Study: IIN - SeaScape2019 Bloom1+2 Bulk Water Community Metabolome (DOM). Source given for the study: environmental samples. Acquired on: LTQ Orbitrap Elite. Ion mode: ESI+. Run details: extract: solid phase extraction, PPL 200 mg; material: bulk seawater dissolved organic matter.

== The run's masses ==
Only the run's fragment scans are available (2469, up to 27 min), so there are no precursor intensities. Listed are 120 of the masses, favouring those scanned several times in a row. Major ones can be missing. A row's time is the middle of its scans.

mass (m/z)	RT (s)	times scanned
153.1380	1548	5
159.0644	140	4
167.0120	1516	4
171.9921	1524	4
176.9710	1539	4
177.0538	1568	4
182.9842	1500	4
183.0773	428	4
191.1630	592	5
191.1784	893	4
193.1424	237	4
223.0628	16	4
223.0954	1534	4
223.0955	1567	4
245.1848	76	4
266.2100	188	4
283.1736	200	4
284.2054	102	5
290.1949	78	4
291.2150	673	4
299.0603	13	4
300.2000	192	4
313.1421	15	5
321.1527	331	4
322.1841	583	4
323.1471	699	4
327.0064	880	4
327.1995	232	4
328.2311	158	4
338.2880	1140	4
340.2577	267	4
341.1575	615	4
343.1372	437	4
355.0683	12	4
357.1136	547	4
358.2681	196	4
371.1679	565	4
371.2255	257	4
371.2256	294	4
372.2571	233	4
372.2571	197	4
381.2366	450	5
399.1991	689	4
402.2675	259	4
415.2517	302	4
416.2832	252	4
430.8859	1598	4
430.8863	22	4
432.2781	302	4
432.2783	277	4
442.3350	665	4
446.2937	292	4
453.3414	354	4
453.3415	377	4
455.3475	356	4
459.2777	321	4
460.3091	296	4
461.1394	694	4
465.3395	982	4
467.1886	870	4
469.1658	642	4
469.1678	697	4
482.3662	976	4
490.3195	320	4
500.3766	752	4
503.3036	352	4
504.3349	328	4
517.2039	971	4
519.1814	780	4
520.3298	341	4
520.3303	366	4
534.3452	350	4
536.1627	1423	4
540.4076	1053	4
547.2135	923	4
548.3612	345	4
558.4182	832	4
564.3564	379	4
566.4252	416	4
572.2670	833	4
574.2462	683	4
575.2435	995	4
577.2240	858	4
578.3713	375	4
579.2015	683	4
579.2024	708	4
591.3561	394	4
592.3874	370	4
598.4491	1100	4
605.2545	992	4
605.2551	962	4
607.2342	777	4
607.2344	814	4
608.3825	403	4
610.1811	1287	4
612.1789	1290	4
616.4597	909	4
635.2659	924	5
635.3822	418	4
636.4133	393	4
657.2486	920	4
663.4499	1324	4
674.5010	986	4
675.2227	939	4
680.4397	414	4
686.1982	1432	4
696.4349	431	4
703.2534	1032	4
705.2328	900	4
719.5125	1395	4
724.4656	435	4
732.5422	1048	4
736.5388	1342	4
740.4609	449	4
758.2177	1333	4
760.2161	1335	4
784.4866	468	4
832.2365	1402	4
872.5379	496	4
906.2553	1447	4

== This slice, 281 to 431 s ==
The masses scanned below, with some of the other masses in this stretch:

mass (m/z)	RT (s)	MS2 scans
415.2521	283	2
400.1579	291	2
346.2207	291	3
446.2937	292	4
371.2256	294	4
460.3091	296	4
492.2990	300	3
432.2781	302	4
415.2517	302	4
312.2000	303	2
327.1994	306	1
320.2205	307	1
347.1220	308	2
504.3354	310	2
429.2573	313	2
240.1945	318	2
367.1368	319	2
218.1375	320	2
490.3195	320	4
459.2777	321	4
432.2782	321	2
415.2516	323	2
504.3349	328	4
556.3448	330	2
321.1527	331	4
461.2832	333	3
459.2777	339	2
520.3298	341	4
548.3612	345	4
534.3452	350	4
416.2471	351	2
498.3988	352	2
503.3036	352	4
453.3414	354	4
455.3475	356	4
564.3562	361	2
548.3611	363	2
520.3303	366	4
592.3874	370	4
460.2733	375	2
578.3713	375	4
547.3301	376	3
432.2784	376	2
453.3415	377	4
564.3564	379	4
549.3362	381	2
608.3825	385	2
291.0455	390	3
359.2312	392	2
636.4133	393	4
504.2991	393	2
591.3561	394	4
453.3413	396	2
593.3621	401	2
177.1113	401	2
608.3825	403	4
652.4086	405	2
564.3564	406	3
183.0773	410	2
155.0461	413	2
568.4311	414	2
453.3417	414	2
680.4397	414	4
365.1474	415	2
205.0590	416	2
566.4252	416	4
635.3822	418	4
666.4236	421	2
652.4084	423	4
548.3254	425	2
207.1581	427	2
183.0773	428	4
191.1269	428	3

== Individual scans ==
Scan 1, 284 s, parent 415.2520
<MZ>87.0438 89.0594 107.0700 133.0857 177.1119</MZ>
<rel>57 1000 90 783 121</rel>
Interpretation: Best structure, with high confidence: Nonaethylene glycol, OCCOCCOCCOCCOCCOCCOCCOCCOCCO (C18H38O10, [M+H]+). Likely class: Organooxygen compounds.
Fragment ions: m/z 87.0438 C4H7O2+ | m/z 89.0594 C4H9O2+ from *CCOCCO | m/z 107.0700 C4H11O3+ from *OCCOCCO | m/z 133.0857 C6H13O3+ from *CCOCCOCCO | m/z 177.1119 C8H17O4+ from *CCOCCOCCOCCO
Structure candidates for C18H38O10 [M+H]+, most likely first: Nonaethylene glycol, OCCOCCOCCOCCOCCOCCOCCOCCOCCO 0.92 | none of these 0.08

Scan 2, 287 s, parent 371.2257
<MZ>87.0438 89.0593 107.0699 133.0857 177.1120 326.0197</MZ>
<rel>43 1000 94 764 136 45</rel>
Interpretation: Best structure, with high confidence: Octaethylene glycol, OCCOCCOCCOCCOCCOCCOCCOCCO (C16H34O9, [M+H]+). Likely class: Organooxygen compounds.
Fragment ions: m/z 87.0438 C4H7O2+ | m/z 89.0593 C4H9O2+ from *CCOCCO | m/z 107.0699 C4H11O3+ from *OCCOCCO | m/z 133.0857 C6H13O3+ from *CCOCCOCCO | m/z 177.1120 C8H17O4+ from *CCOCCOCCOCCO
Structure candidates for C16H34O9 [M+H]+, most likely first: Octaethylene glycol, OCCOCCOCCOCCOCCOCCOCCOCCO 0.92 | none of these 0.08

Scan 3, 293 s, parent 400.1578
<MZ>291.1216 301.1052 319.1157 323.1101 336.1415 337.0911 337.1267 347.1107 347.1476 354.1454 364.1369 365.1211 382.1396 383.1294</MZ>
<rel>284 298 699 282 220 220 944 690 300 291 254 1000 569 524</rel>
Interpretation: Ion formula C18H26NO9+; adduct and structure open.
Fragment ions: m/z 291.1216 C16H19O5+ (C2H7NO4 lost) | m/z 301.1052 C17H17O5+ | m/z 319.1157 C17H19O6+ | m/z 323.1101 C16H19O7+ (C2H7NO2 lost) | m/z 336.1415 C17H22NO6+ (CH2O2 + H2O lost) | m/z 337.0911 C16H17O8+ | m/z 337.1267 C17H21O7+ (CH5NO2 lost) | m/z 347.1107 C18H19O7+ (2 H2O + NH3 lost) | m/z 364.1369 C18H22NO7+ (2 H2O lost) | m/z 365.1211 C18H21O8+ (H2O + NH3 lost)

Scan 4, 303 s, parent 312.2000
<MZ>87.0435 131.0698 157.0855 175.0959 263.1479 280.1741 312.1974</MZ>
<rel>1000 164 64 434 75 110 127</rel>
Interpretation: Ion C13H30NO7+, likely [M+NH4]+ of C13H26O7; structure open.
Fragment ions: m/z 87.0435 C4H7O2+ | m/z 131.0698 C6H11O3+ | m/z 157.0855 C8H13O3+ | m/z 263.1479 C12H23O6+ | m/z 280.1741 C12H26NO6+ (CH4O lost) | m/z 312.1974 C13H30NO7+ precursor
Structure candidates for C13H26O7 [M+NH4]+, most likely first: COCCOCCOCCOCCOCCOC(C)=O 0.18 | 2-methoxy-1,4,7,10,13,16-hexaoxacyclooctadecane, COC1COCCOCCOCCOCCOCCO1 0.07 | COCCOCCOCCOCCOCCOCC=O 0.03 | none of these 0.72

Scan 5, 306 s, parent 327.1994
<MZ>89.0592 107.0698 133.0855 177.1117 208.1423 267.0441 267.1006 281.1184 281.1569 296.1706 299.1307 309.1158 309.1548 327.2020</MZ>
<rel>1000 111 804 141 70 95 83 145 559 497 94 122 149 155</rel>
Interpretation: Best structure, with high confidence: heptaethylene glycol, OCCOCCOCCOCCOCCOCCOCCO (C14H30O8, [M+H]+).
Fragment ions: m/z 89.0592 C4H9O2+ from *CCOCCO | m/z 107.0698 C4H11O3+ from *OCCOCCO | m/z 133.0855 C6H13O3+ from *CCOCCOCCO | m/z 177.1117 C8H17O4+ from *CCOCCOCCOCCO | m/z 327.2020 C14H31O8+ precursor
Structure candidates for C14H30O8 [M+H]+, most likely first: heptaethylene glycol, OCCOCCOCCOCCOCCOCCOCCO 0.95 | none of these 0.05

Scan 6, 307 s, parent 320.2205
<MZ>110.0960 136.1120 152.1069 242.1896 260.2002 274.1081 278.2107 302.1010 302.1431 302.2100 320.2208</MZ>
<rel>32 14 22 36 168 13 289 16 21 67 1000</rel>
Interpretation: Ion formula C19H30NO3+; adduct and structure open.
Fragment ions: m/z 110.0960 C7H12N+ | m/z 136.1120 C9H14N+ (C10H16O3 lost) | m/z 152.1069 C9H14NO+ (C10H16O2 lost) | m/z 242.1896 C17H24N+ (C2H6O3 lost) | m/z 260.2002 C17H26NO+ (C2H4O2 lost) | m/z 278.2107 C17H28NO2+ (C2H2O lost) | m/z 302.2100 C19H28NO2+ (H2O lost) | m/z 320.2208 C19H30NO3+ precursor

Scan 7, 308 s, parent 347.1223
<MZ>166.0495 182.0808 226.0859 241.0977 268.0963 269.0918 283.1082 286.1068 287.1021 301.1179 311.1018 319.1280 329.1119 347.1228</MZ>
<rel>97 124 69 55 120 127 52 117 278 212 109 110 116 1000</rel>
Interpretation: Ion C17H19N2O6+, likely [M+H]+ of C17H18N2O6; structure open.
Fragment ions: m/z 166.0495 C8H8NO3+ (C9H11NO3 lost) | m/z 182.0808 C9H12NO3+ (C8H7NO3 lost) | m/z 226.0859 C14H12NO2+ (C3H7NO4 lost) | m/z 268.0963 C16H14NO3+ (CH5NO3 lost) | m/z 269.0918 C15H13N2O3+ (C2H6O3 lost) | m/z 286.1068 C16H16NO4+ (CH3NO2 lost) | m/z 287.1021 C15H15N2O4+ (C2H4O2 lost) | m/z 301.1179 C16H17N2O4+ (CH2O2 lost) | m/z 311.1018 C17H15N2O4+ (2 H2O lost) | m/z 319.1280 C16H19N2O5+ (CO lost) | m/z 329.1119 C17H17N2O5+ (H2O lost) | m/z 347.1228 C17H19N2O6+ precursor

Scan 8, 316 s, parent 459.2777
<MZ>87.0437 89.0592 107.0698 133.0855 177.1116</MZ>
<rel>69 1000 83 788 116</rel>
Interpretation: Best structure, with high confidence: decaethylene glycol, OCCOCCOCCOCCOCCOCCOCCOCCOCCOCCO (C20H42O11, [M+H]+).
Fragment ions: m/z 87.0437 C4H7O2+ | m/z 89.0592 C4H9O2+ from *CCOCCO | m/z 107.0698 C4H11O3+ from *OCCOCCO | m/z 133.0855 C6H13O3+ from *CCOCCOCCO | m/z 177.1116 C8H17O4+ from *CCOCCOCCOCCO
Structure candidates for C20H42O11 [M+H]+, most likely first: decaethylene glycol, OCCOCCOCCOCCOCCOCCOCCOCCOCCOCCO 0.92 | none of these 0.08

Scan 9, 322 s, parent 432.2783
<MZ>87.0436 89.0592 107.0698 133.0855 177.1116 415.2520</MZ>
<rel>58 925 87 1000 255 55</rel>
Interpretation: Likely Nonaethylene glycol, OCCOCCOCCOCCOCCOCCOCCOCCOCCO (C18H38O10, [M+NH4]+).
Fragment ions: m/z 87.0436 C4H7O2+ | m/z 89.0592 C4H9O2+ from *CCOCCO | m/z 107.0698 C4H11O3+ from *OCCOCCO | m/z 133.0855 C6H13O3+ from *CCOCCOCCO | m/z 177.1116 C8H17O4+ from *CCOCCOCCOCCO | m/z 415.2520 C18H39O10+ (NH3 lost)
Structure candidates for C18H38O10 [M+NH4]+, most likely first: Nonaethylene glycol, OCCOCCOCCOCCOCCOCCOCCOCCOCCO 0.87 | none of these 0.13

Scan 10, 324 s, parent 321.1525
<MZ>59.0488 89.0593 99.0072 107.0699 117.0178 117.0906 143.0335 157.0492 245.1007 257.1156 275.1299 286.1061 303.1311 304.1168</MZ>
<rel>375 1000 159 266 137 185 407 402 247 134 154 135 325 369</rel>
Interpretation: Ion C14H25O8+, likely [M+H]+ of C14H24O8; structure open.
Fragment ions: m/z 59.0488 C3H7O+ | m/z 89.0593 C4H9O2+ | m/z 99.0072 C4H3O3+ | m/z 107.0699 C4H11O3+ | m/z 117.0178 C4H5O4+ | m/z 117.0906 C6H13O2+ | m/z 143.0335 C6H7O4+ (C8H18O4 lost) | m/z 157.0492 C7H9O4+ (C7H16O4 lost) | m/z 245.1007 C11H17O6+ (C3H8O2 lost)

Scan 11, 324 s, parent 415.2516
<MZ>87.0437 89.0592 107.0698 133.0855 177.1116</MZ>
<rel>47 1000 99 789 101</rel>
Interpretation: Appears at about the same time as scan 9, and together they fit one molecule, C18H38O10, as [M+NH4]+ there and [M+H]+ here. Best structure, with high confidence: Nonaethylene glycol, OCCOCCOCCOCCOCCOCCOCCOCCOCCO (C18H38O10, [M+H]+).
Fragment ions: m/z 87.0437 C4H7O2+ | m/z 89.0592 C4H9O2+ from *CCOCCO | m/z 107.0698 C4H11O3+ from *OCCOCCO | m/z 133.0855 C6H13O3+ from *CCOCCOCCO | m/z 177.1116 C8H17O4+ from *CCOCCOCCOCCO
Structure candidates for C18H38O10 [M+H]+, most likely first: Nonaethylene glycol, OCCOCCOCCOCCOCCOCCOCCOCCOCCO 0.91 | none of these 0.09

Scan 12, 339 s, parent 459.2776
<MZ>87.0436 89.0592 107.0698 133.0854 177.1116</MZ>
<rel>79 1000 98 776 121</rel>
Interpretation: Best structure, with high confidence: decaethylene glycol, OCCOCCOCCOCCOCCOCCOCCOCCOCCOCCO (C20H42O11, [M+H]+).
Fragment ions: m/z 87.0436 C4H7O2+ | m/z 89.0592 C4H9O2+ from *CCOCCO | m/z 107.0698 C4H11O3+ from *OCCOCCO | m/z 133.0854 C6H13O3+ from *CCOCCOCCO | m/z 177.1116 C8H17O4+ from *CCOCCOCCOCCO
Structure candidates for C20H42O11 [M+H]+, most likely first: decaethylene glycol, OCCOCCOCCOCCOCCOCCOCCOCCOCCOCCO 0.92 | none of these 0.08

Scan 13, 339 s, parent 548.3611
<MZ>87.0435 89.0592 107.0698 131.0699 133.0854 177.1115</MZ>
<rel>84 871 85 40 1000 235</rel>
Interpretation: Ion C24H54NO12+, likely [M+NH4]+ of C24H50O12; structure open. Likely class: Organooxygen compounds.
Fragment ions: m/z 87.0435 C4H7O2+ | m/z 89.0592 C4H9O2+ | m/z 107.0698 C4H11O3+ | m/z 131.0699 C6H11O3+ | m/z 133.0854 C6H13O3+ | m/z 177.1115 C8H17O4+
Structure candidates for C24H50O12 [M+NH4]+, most likely first: CCOCCOCCOCCOCCOCCOCCOCCOCCOCCOCCOCCO (in silico) 0.13 | none of these 0.87

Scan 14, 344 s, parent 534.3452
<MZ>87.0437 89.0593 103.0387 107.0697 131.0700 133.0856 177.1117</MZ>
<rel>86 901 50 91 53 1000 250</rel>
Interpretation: Ion C23H52NO12+, likely [M+NH4]+ of C23H48O12; structure open.
Fragment ions: m/z 87.0437 C4H7O2+ | m/z 89.0593 C4H9O2+ | m/z 103.0387 C4H7O3+ | m/z 107.0697 C4H11O3+ | m/z 131.0700 C6H11O3+ | m/z 133.0856 C6H13O3+ | m/z 177.1117 C8H17O4+
Structure candidates for C23H48O12 [M+NH4]+, most likely first: COCCOCCOCCOCCOCCOCCOCCOCCOCCOCCOCCO 0.17 | CC(O)COCCOCCOCCOCCOCCOCCOCCOCCOCCOCCO 0.08 | none of these 0.75

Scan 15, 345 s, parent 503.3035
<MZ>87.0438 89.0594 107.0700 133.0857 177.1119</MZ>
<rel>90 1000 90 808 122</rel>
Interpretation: [M+H]+ of undecaethylene glycol (C22H46O12); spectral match. OCCOCCOCCOCCOCCOCCOCCOCCOCCOCCOCCO.
Fragment ions: m/z 87.0438 C4H7O2+ | m/z 89.0594 C4H9O2+ from *CCOCCO | m/z 107.0700 C4H11O3+ from *OCCOCCO | m/z 133.0857 C6H13O3+ from *CCOCCOCCO | m/z 177.1119 C8H17O4+ from *CCOCCOCCOCCO

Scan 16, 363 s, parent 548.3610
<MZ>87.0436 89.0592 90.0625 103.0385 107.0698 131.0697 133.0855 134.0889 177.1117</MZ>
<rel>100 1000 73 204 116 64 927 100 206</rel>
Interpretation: Ion C24H54NO12+, likely [M+NH4]+ of C24H50O12; structure open. Likely class: Organooxygen compounds.
Fragment ions: m/z 87.0436 C4H7O2+ | m/z 89.0592 C4H9O2+ | m/z 103.0385 C4H7O3+ | m/z 107.0698 C4H11O3+ | m/z 131.0697 C6H11O3+ | m/z 133.0855 C6H13O3+ | m/z 177.1117 C8H17O4+
Structure candidates for C24H50O12 [M+NH4]+, most likely first: CCOCCOCCOCCOCCOCCOCCOCCOCCOCCOCCOCCO (in silico) 0.13 | none of these 0.87

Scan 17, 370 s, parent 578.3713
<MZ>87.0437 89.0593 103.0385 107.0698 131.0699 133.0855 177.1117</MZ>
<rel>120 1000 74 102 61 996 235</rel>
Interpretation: Ion C25H56NO13+, likely [M+NH4]+ of C25H52O13; structure open.
Fragment ions: m/z 87.0437 C4H7O2+ | m/z 89.0593 C4H9O2+ | m/z 103.0385 C4H7O3+ | m/z 107.0698 C4H11O3+ | m/z 131.0699 C6H11O3+ | m/z 133.0855 C6H13O3+ | m/z 177.1117 C8H17O4+

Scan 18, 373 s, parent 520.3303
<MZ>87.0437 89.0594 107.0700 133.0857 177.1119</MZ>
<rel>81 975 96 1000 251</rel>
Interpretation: Neutral formula C22H46O12 ([M+NH4]+); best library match undecaethylene glycol, SMILES OCCOCCOCCOCCOCCOCCOCCOCCOCCOCCOCCO.
Fragment ions: m/z 87.0437 C4H7O2+ | m/z 89.0594 C4H9O2+ from *CCOCCO | m/z 133.0857 C6H13O3+ from *CCOCCOCCO | m/z 177.1119 C8H17O4+ from *CCOCCOCCOCCO

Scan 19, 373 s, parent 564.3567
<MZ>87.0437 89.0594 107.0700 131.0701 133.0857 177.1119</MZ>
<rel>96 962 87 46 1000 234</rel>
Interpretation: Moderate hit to dodecaethylene glycol, OCCOCCOCCOCCOCCOCCOCCOCCOCCOCCOCCOCCO; C24H50O13 as [M+NH4]+. The formula is firmer than the structure.
Fragment ions: m/z 87.0437 C4H7O2+ | m/z 89.0594 C4H9O2+ | m/z 131.0701 C6H11O3+ | m/z 133.0857 C6H13O3+ | m/z 177.1119 C8H17O4+

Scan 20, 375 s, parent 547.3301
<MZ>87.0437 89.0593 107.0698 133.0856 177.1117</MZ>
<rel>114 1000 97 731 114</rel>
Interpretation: Appears at about the same time as scan 19, and the two masses fit one molecule, C24H50O13, as [M+NH4]+ there and [M+H]+ here. Likely dodecaethylene glycol, OCCOCCOCCOCCOCCOCCOCCOCCOCCOCCOCCOCCO (C24H50O13, [M+H]+).
Fragment ions: m/z 87.0437 C4H7O2+ | m/z 89.0593 C4H9O2+ from *CCOCCO | m/z 107.0698 C4H11O3+ from *OCCOCCO | m/z 133.0856 C6H13O3+ from *CCOCCOCCO | m/z 177.1117 C8H17O4+ from *CCOCCOCCOCCO
Structure candidates for C24H50O13 [M+H]+, most likely first: dodecaethylene glycol, OCCOCCOCCOCCOCCOCCOCCOCCOCCOCCOCCOCCO 0.84 | none of these 0.16

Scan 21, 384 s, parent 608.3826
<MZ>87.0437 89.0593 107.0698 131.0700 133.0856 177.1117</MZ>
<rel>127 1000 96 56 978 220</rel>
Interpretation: Formula C26H54O14, ion [M+NH4]+. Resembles HO-PEG13-OH (OCCOCCOCCOCCOCCOCCOCCOCCOCCOCCOCCOCCOCCO) but not peak for peak; possibly an isomer.
Fragment ions: m/z 87.0437 C4H7O2+ | m/z 89.0593 C4H9O2+ | m/z 133.0856 C6H13O3+ | m/z 177.1117 C8H17O4+

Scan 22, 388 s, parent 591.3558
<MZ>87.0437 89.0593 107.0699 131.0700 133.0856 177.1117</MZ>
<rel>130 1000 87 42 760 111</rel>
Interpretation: [M+H]+ of HO-PEG13-OH (C26H54O14); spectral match. OCCOCCOCCOCCOCCOCCOCCOCCOCCOCCOCCOCCOCCO.
Fragment ions: m/z 87.0437 C4H7O2+ | m/z 89.0593 C4H9O2+ from *CCOCCO | m/z 131.0700 C6H11O3+ | m/z 133.0856 C6H13O3+ from *CCOCCOCCO | m/z 177.1117 C8H17O4+ from *CCOCCOCCOCCO

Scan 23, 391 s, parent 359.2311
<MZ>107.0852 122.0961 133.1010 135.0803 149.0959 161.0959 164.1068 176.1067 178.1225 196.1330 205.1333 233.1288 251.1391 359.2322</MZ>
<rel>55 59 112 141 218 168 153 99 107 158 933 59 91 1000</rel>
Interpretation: Ion formula C21H31N2O3+; adduct and structure open.
Fragment ions: m/z 107.0852 C8H11+ | m/z 122.0961 C8H12N+ | m/z 133.1010 C10H13+ | m/z 135.0803 C9H11O+ | m/z 149.0959 C10H13O+ | m/z 161.0959 C11H13O+ (C10H18N2O2 lost) | m/z 164.1068 C10H14NO+ (C11H17NO2 lost) | m/z 176.1067 C11H14NO+ (C10H17NO2 lost) | m/z 178.1225 C11H16NO+ (C10H15NO2 lost) | m/z 196.1330 C11H18NO2+ (C10H13NO lost) | m/z 205.1333 C12H17N2O+ (C9H14O2 lost) | m/z 251.1391 C13H19N2O3+ (C8H12 lost) | m/z 359.2322 C21H31N2O3+ precursor

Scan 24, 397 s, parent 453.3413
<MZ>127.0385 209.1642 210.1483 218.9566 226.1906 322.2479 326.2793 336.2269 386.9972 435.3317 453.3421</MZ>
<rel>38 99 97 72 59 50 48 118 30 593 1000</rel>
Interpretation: Ion C24H45N4O4+, likely [M+H]+ of C24H44N4O4; structure open.
Fragment ions: m/z 127.0385 C6H7O3+ | m/z 209.1642 C12H21N2O+ | m/z 210.1483 C12H20NO2+ | m/z 226.1906 C12H24N3O+ | m/z 322.2479 C18H32N3O2+ (C6H13NO2 lost) | m/z 326.2793 C18H36N3O2+ (C6H9NO2 lost) | m/z 336.2269 C18H30N3O3+ (C6H15NO lost) | m/z 435.3317 C24H43N4O3+ (H2O lost) | m/z 453.3421 C24H45N4O4+ precursor
Structure candidates for C24H44N4O4 [M+H]+, most likely first: O=C1CCCCC(=O)NCCCCCCNC(=O)CCCCC(=O)NCCCCCCN1 0.45 | none of these 0.55

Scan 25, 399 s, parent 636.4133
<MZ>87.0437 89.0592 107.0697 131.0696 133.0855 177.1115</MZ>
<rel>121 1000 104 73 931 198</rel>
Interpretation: Ion C28H62NO14+, likely [M+NH4]+ of C28H58O14; structure open.
Fragment ions: m/z 87.0437 C4H7O2+ | m/z 89.0592 C4H9O2+ | m/z 107.0697 C4H11O3+ | m/z 131.0696 C6H11O3+ | m/z 133.0855 C6H13O3+ | m/z 177.1115 C8H17O4+
Structure candidates for C28H58O14 [M+NH4]+, most likely first: CCOCCOCCOCCOCCOCCOCCOCCOCCOCCOCCOCCOCCOCCO 0.19 | OCCOCCOCCOCCOCCOCCOCCCCOCCOCCOCCOCCOCCOCCO (in silico) 0.13 | none of these 0.68

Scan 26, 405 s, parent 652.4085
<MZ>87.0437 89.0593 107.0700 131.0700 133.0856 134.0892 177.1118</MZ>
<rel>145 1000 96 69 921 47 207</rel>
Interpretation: Level 3: C28H58O15 | [M+NH4]+ | HO-PEG14-OH or isomer | C(COCCOCCOCCOCCOCCOCCO)OCCOCCOCCOCCOCCOCCOCCO.
Fragment ions: m/z 87.0437 C4H7O2+ | m/z 89.0593 C4H9O2+ | m/z 131.0700 C6H11O3+ | m/z 133.0856 C6H13O3+ | m/z 177.1118 C8H17O4+

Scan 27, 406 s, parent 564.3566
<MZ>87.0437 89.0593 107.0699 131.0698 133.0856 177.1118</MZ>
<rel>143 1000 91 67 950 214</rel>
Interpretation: Formula C24H50O13, ion [M+NH4]+. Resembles dodecaethylene glycol (O(CCOCCOCCO)CCOCCOCCOCCOCCOCCOCCOCCOCCO) but not peak for peak; possibly an isomer.
Fragment ions: m/z 87.0437 C4H7O2+ | m/z 89.0593 C4H9O2+ | m/z 131.0698 C6H11O3+ | m/z 133.0856 C6H13O3+ | m/z 177.1118 C8H17O4+

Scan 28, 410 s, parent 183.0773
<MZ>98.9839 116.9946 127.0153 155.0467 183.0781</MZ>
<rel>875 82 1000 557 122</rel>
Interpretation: Best structure, with high confidence: Triethyl phosphate, CCOP(=O)(OCC)OCC (C6H15O4P, [M+H]+).
Fragment ions: m/z 98.9839 H4O4P+ (C6H12 lost) | m/z 127.0153 C2H8O4P+ (C4H8 lost) | m/z 155.0467 C4H12O4P+ (C2H4 lost) | m/z 183.0781 C6H16O4P+ precursor
Structure candidates for C6H15O4P [M+H]+, most likely first: Triethyl phosphate, CCOP(=O)(OCC)OCC 0.97 | none of these 0.03

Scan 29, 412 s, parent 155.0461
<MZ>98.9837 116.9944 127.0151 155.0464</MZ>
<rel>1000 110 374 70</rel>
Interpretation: Ion formula C4H12O4P+; adduct and structure open. Possibly formed in the source.
Fragment ions: m/z 98.9837 H4O4P+ (C4H8 lost) | m/z 127.0151 C2H8O4P+ (C2H4 lost) | m/z 155.0464 C4H12O4P+ precursor

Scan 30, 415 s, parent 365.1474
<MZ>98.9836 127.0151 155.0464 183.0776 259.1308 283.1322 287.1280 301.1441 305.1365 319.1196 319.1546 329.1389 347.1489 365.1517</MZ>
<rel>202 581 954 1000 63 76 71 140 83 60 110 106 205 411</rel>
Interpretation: Appears at about the same time as scan 28, and together they fit one molecule, C6H15O4P, as [M+H]+ there and [2M+H]+ here. The ion is then C12H31O8P2+.
Fragment ions: m/z 98.9836 H4O4P+ | m/z 127.0151 C2H8O4P+ | m/z 155.0464 C4H12O4P+ | m/z 183.0776 C6H16O4P+ (C6H15O4P lost) | m/z 365.1517 C12H31O8P2+ precursor

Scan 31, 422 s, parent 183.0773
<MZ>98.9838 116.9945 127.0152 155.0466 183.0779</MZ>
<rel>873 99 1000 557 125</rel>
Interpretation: Best structure, with high confidence: Triethyl phosphate, CCOP(=O)(OCC)OCC (C6H15O4P, [M+H]+).
Fragment ions: m/z 98.9838 H4O4P+ (C6H12 lost) | m/z 127.0152 C2H8O4P+ (C4H8 lost) | m/z 155.0466 C4H12O4P+ (C2H4 lost) | m/z 183.0779 C6H16O4P+ precursor
Structure candidates for C6H15O4P [M+H]+, most likely first: Triethyl phosphate, CCOP(=O)(OCC)OCC 0.97 | none of these 0.03

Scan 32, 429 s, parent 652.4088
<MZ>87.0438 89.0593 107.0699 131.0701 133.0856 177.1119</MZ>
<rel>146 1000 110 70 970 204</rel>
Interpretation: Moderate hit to HO-PEG14-OH, OCCOCCOCCOCCOCCOCCOCCOCCOCCOCCOCCOCCOCCOCCO; C28H58O15 as [M+NH4]+. The formula is firmer than the structure.
Fragment ions: m/z 87.0438 C4H7O2+ | m/z 89.0593 C4H9O2+ | m/z 131.0701 C6H11O3+ | m/z 133.0856 C6H13O3+ | m/z 177.1119 C8H17O4+

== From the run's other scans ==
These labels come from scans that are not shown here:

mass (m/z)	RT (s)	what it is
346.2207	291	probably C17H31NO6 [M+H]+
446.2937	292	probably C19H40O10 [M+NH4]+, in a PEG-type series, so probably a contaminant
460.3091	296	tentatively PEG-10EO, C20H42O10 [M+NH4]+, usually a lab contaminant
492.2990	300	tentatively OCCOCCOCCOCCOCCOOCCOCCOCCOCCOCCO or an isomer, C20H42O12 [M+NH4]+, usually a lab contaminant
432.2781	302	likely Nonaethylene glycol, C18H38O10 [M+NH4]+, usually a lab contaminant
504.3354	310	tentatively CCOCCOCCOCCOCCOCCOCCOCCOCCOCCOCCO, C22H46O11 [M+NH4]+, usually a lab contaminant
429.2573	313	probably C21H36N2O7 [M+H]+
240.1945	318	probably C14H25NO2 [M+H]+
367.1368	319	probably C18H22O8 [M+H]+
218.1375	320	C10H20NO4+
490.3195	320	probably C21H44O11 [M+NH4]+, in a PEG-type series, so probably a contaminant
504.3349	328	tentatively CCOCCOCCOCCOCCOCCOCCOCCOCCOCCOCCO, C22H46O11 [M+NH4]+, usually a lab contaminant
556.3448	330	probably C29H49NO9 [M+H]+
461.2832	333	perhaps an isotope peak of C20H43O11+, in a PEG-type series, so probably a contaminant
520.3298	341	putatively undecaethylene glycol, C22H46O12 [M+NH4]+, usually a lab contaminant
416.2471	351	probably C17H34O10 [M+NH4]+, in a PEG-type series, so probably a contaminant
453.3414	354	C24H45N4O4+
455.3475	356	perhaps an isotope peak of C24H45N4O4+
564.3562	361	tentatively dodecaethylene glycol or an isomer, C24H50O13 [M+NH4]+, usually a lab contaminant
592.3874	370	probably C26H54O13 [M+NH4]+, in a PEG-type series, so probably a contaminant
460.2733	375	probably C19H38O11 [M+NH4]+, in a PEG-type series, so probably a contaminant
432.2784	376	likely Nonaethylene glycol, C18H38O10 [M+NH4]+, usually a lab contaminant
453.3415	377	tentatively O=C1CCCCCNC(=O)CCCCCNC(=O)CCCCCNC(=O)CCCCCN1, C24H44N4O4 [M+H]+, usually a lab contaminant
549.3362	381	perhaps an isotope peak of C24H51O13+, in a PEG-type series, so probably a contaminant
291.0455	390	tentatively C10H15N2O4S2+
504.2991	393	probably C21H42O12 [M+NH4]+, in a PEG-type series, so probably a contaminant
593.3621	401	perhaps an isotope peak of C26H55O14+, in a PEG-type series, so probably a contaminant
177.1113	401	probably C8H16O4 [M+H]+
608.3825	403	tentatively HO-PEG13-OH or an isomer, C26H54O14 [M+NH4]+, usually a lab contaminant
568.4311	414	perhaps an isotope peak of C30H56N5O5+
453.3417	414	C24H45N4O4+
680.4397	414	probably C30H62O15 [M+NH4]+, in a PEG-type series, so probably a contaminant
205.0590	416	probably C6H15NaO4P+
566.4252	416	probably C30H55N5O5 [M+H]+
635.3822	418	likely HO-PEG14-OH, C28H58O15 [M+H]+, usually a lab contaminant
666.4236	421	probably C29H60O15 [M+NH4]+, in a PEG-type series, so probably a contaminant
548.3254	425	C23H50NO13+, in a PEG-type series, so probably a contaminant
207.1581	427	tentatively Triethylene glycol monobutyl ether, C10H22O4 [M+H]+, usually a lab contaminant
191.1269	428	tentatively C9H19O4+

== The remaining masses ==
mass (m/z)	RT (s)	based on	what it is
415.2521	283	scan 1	Nonaethylene glycol, C18H38O10 [M+H]+, usually a lab contaminant
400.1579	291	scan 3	C18H26NO9+
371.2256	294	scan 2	Octaethylene glycol, C16H34O9 [M+H]+, usually a lab contaminant
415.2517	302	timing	probably [M+H]+ of the molecule that gives 432.2781 (likely Nonaethylene glycol), usually a lab contaminant
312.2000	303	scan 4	probably C13H26O7 [M+NH4]+
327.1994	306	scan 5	heptaethylene glycol, C14H30O8 [M+H]+, usually a lab contaminant
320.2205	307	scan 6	C19H30NO3+
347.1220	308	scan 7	probably C17H18N2O6 [M+H]+
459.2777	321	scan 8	decaethylene glycol, C20H42O11 [M+H]+, usually a lab contaminant
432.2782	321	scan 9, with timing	probably [M+NH4]+ of the molecule that gives 415.2516 (Nonaethylene glycol), usually a lab contaminant
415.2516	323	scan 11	Nonaethylene glycol, C18H38O10 [M+H]+, usually a lab contaminant
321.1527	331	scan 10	probably C14H24O8 [M+H]+
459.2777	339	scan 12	decaethylene glycol, C20H42O11 [M+H]+, usually a lab contaminant
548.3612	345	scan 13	probably C24H50O12 [M+NH4]+, in a PEG-type series, so probably a contaminant
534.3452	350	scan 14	probably C23H48O12 [M+NH4]+, in a PEG-type series, so probably a contaminant
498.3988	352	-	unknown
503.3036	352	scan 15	putatively undecaethylene glycol, C22H46O12 [M+H]+, usually a lab contaminant
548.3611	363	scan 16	probably C24H50O12 [M+NH4]+, in a PEG-type series, so probably a contaminant
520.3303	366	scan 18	putatively undecaethylene glycol, C22H46O12 [M+NH4]+, usually a lab contaminant
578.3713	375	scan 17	probably C25H52O13 [M+NH4]+, in a PEG-type series, so probably a contaminant
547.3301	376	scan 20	likely dodecaethylene glycol, C24H50O13 [M+H]+, usually a lab contaminant
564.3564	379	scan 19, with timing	probably [M+NH4]+ of the molecule that gives 547.3301 (likely dodecaethylene glycol), usually a lab contaminant
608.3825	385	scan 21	tentatively HO-PEG13-OH or an isomer, C26H54O14 [M+NH4]+, usually a lab contaminant
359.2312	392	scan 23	C21H31N2O3+
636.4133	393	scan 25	probably C28H58O14 [M+NH4]+, in a PEG-type series, so probably a contaminant
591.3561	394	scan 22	putatively HO-PEG13-OH, C26H54O14 [M+H]+, usually a lab contaminant
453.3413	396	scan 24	probably C24H44N4O4 [M+H]+
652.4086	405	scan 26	tentatively HO-PEG14-OH or an isomer, C28H58O15 [M+NH4]+, usually a lab contaminant
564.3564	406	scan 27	tentatively dodecaethylene glycol or an isomer, C24H50O13 [M+NH4]+, usually a lab contaminant
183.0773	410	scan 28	Triethyl phosphate, C6H15O4P [M+H]+, usually a lab contaminant
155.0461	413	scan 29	C4H12O4P+
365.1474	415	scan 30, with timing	probably [2M+H]+ of the molecule that gives 183.0773 (Triethyl phosphate), usually a lab contaminant
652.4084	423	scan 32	tentatively HO-PEG14-OH or an isomer, C28H58O15 [M+NH4]+, usually a lab contaminant
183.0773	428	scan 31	Triethyl phosphate, C6H15O4P [M+H]+, usually a lab contaminant

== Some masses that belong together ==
- At 302 s, 2 masses probably come from one molecule, likely Nonaethylene glycol (C18H38O10), usually a lab contaminant: 432.2781 [M+NH4]+ and 415.2517 [M+H]+.
- At 323 s, 2 masses probably come from one molecule, Nonaethylene glycol (C18H38O10), usually a lab contaminant: 415.2516 [M+H]+ and 432.2782 [M+NH4]+.
- At 376 s, 2 masses probably come from one molecule, likely dodecaethylene glycol (C24H50O13), usually a lab contaminant: 547.3301 [M+H]+ and 564.3564 [M+NH4]+.
- At 410 s, 2 masses probably come from one molecule, Triethyl phosphate (C6H15O4P), usually a lab contaminant: 183.0773 [M+H]+ and 365.1474 [2M+H]+.